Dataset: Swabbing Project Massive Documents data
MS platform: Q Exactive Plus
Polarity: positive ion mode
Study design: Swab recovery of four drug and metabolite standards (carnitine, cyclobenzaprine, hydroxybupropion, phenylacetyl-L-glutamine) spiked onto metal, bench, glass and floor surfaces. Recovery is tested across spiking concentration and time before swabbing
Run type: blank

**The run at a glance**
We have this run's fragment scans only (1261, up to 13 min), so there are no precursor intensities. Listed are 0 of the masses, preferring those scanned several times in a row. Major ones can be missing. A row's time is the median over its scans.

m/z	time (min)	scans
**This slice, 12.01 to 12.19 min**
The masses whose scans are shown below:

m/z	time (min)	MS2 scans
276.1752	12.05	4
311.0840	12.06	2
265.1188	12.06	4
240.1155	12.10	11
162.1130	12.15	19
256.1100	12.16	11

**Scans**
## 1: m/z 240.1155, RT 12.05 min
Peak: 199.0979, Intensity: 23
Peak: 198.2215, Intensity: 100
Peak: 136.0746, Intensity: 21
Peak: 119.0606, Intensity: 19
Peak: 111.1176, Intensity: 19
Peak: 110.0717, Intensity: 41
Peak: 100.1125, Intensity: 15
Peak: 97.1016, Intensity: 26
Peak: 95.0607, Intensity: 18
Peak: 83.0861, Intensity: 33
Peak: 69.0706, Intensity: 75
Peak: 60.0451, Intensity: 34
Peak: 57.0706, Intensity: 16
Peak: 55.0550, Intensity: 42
Small ions: 111.1176 C8H15+, 100.1125 C6H14N+, 97.1016 C7H13+, 95.0607 C5H7N2+, 83.0861 C6H11+, 69.0706 C5H9+, 60.0451 C2H6NO+, 57.0706 C4H9+, 55.0550 C4H7+.

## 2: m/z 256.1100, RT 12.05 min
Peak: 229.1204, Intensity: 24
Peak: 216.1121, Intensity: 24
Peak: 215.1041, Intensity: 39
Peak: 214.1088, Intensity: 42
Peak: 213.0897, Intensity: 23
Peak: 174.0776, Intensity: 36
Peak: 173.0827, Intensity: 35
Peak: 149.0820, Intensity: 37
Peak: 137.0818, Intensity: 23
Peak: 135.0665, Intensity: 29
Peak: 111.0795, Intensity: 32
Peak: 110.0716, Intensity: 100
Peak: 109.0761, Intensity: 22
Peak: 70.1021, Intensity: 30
Reads as inorganic or metal-containing ion. A better scan would help confirm this. (p = 0.78)

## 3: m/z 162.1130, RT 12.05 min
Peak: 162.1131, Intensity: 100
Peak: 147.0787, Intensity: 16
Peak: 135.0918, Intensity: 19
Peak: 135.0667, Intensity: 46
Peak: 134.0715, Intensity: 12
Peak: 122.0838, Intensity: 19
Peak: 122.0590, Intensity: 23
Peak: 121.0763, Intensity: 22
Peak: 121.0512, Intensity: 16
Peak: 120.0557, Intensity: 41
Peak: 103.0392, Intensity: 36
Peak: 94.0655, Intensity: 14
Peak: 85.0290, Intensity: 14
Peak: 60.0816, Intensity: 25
Ion formula C7H16NO3+; adduct and structure open.

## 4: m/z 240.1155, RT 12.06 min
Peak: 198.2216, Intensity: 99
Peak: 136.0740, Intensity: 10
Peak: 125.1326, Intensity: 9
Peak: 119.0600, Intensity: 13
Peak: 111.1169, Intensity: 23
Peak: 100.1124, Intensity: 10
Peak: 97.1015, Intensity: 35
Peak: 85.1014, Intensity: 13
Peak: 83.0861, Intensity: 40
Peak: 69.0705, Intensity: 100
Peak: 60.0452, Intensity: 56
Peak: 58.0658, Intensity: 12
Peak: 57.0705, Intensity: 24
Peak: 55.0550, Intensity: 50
Likely formula C13H18ClNO ([M+H]+, ion C13H19ClNO+). A better scan would help confirm this. (p = 0.73).
Annotated peaks: 125.1326: C9H17+ | 111.1169: C8H15+ | 100.1124: C6H14N+ | 97.1015: C7H13+ | 85.1014: C6H13+ | 83.0861: C6H11+ | 69.0705: C5H9+ | 60.0452: C2H6NO+ | 58.0658: C3H8N+ | 57.0705: C4H9+ | 55.0550: C4H7+

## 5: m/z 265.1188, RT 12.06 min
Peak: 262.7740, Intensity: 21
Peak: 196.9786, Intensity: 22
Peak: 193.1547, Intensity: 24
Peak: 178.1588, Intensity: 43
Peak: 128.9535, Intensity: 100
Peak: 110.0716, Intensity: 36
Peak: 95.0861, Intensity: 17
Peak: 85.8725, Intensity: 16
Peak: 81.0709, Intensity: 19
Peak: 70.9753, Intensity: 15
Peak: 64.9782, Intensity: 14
Best ion formula, uncertain: C13H17N2O4+. A better scan would help confirm this.

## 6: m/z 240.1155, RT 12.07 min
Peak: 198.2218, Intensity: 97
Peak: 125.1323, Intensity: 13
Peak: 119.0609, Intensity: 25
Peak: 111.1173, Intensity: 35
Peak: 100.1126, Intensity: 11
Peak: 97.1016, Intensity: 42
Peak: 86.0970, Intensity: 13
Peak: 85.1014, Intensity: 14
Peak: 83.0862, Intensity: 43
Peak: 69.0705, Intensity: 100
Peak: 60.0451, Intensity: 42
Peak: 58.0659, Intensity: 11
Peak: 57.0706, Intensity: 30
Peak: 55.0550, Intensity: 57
Likely formula C13H18ClNO ([M+H]+, ion C13H19ClNO+). A better scan would help confirm this. (p = 0.73).
Annotated peaks: 125.1323: C9H17+ | 111.1173: C8H15+ | 100.1126: C6H14N+ | 97.1016: C7H13+ | 86.0970: C5H12N+ | 85.1014: C6H13+ | 83.0862: C6H11+ | 69.0705: C5H9+ | 60.0451: C2H6NO+ | 58.0659: C3H8N+ | 57.0706: C4H9+ | 55.0550: C4H7+

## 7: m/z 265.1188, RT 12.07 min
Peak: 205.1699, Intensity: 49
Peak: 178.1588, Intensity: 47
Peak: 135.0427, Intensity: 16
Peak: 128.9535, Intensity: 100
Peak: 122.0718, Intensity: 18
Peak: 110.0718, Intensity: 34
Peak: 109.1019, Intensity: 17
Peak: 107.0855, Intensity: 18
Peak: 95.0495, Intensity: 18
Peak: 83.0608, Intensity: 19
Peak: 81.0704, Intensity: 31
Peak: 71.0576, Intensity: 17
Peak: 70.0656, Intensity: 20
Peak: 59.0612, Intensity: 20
Best ion formula, uncertain: C13H17N2O4+. A better scan would help confirm this.

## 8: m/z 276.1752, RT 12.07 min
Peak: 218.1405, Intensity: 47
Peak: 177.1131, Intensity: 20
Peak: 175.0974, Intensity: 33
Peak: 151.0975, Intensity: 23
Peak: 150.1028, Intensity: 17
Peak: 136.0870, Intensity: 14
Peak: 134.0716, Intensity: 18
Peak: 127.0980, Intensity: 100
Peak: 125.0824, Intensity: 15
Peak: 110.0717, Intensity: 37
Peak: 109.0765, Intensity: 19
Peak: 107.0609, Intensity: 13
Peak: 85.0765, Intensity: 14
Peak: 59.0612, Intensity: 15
Small ions: 85.0765 C4H9N2+, 59.0612 C2H7N2+.

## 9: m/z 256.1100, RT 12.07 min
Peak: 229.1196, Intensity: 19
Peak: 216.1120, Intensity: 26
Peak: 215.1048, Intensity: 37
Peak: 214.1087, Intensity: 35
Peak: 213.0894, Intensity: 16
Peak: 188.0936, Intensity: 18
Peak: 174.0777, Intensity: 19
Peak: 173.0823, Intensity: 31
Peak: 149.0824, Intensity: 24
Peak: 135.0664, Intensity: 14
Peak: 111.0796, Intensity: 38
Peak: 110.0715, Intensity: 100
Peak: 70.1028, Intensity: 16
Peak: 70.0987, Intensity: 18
Reads as inorganic or metal-containing ion. A better scan would help confirm this. (p = 0.78)

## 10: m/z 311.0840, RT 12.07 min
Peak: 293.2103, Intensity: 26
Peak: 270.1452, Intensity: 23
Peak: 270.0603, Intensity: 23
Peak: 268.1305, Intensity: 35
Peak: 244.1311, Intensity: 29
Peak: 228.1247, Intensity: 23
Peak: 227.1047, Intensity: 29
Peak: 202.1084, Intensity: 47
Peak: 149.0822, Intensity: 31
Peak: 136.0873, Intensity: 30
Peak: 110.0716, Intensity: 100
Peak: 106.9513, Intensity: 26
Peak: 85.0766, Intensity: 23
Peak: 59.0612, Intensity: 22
Small ions: 85.0766 C4H9N2+, 59.0612 C2H7N2+.

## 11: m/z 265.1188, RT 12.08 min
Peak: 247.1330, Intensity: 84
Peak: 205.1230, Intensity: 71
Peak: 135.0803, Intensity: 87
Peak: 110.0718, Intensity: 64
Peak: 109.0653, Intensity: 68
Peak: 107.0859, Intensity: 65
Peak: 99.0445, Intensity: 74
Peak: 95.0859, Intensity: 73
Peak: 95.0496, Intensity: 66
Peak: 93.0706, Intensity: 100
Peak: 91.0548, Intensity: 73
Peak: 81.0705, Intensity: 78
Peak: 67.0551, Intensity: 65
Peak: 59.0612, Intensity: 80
Best ion formula, uncertain: C13H17N2O4+. A better scan would help confirm this. (p = 0.85).
Annotated peaks: 135.0803: C9H11O+ | 109.0653: C7H9O+ | 107.0859: C8H11+ | 99.0445: C5H7O2+ | 95.0859: C7H11+ | 95.0496: C6H7O+ | 93.0706: C7H9+ | 91.0548: C7H7+ | 81.0705: C6H9+ | 67.0551: C5H7+ | 59.0612: C2H7N2+

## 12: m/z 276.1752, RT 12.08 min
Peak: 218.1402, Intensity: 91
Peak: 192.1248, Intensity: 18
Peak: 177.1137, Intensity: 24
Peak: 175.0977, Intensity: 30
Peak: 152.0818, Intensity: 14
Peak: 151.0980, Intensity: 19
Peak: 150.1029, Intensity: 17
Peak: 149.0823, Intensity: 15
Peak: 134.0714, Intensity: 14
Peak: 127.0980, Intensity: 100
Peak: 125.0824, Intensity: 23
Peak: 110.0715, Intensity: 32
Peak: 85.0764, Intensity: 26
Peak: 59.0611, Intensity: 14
Small ions: 85.0764 C4H9N2+, 59.0611 C2H7N2+.

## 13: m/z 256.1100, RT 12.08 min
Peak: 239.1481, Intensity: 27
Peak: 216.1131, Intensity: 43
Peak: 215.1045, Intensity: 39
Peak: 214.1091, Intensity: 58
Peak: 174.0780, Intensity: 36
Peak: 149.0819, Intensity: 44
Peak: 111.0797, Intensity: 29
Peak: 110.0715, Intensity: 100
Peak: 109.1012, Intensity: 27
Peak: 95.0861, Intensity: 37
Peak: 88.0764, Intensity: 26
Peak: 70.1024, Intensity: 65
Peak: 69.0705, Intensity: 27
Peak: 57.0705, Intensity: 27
Reads as inorganic or metal-containing ion. A better scan would help confirm this. (p = 0.78)

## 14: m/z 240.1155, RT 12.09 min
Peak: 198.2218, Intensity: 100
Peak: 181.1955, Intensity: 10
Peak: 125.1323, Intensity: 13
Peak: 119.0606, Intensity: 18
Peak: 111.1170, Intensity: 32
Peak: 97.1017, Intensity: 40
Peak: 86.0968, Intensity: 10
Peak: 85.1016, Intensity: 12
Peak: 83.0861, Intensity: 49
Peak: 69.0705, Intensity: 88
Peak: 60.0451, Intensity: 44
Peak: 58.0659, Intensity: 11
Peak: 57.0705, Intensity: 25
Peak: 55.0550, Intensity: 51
Likely formula C13H18ClNO ([M+H]+, ion C13H19ClNO+). A better scan would help confirm this. (p = 0.73).
Annotated peaks: 125.1323: C9H17+ | 111.1170: C8H15+ | 97.1017: C7H13+ | 86.0968: C5H12N+ | 85.1016: C6H13+ | 83.0861: C6H11+ | 69.0705: C5H9+ | 60.0451: C2H6NO+ | 58.0659: C3H8N+ | 57.0705: C4H9+ | 55.0550: C4H7+

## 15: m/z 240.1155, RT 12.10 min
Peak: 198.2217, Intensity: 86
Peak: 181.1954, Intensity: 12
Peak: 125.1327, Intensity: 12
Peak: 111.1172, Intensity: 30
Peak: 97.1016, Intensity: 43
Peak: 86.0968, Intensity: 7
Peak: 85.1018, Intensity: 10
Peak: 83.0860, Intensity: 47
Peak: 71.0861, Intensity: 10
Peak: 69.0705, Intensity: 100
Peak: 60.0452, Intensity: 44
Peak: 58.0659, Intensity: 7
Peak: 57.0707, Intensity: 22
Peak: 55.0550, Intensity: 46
Likely formula C13H18ClNO ([M+H]+, ion C13H19ClNO+). A better scan would help confirm this. (p = 0.73).
Annotated peaks: 125.1327: C9H17+ | 111.1172: C8H15+ | 97.1016: C7H13+ | 86.0968: C5H12N+ | 85.1018: C6H13+ | 83.0860: C6H11+ | 71.0861: C5H11+ | 69.0705: C5H9+ | 60.0452: C2H6NO+ | 58.0659: C3H8N+ | 57.0707: C4H9+ | 55.0550: C4H7+

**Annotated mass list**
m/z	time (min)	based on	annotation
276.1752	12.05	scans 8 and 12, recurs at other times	unknown (perhaps background, or a peak's tail)
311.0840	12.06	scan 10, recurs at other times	unknown (perhaps background, or a peak's tail)
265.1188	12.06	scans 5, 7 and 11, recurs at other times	tentatively C13H17N2O4+ (perhaps background, or a peak's tail)
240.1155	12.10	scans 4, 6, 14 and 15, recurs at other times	probably C13H18ClNO [M+H]+ (perhaps background, or a peak's tail)
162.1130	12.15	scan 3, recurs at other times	probably C7H16NO3+ (perhaps background, or a peak's tail)
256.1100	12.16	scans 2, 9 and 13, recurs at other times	probably an inorganic or metal-containing ion (perhaps background, or a peak's tail)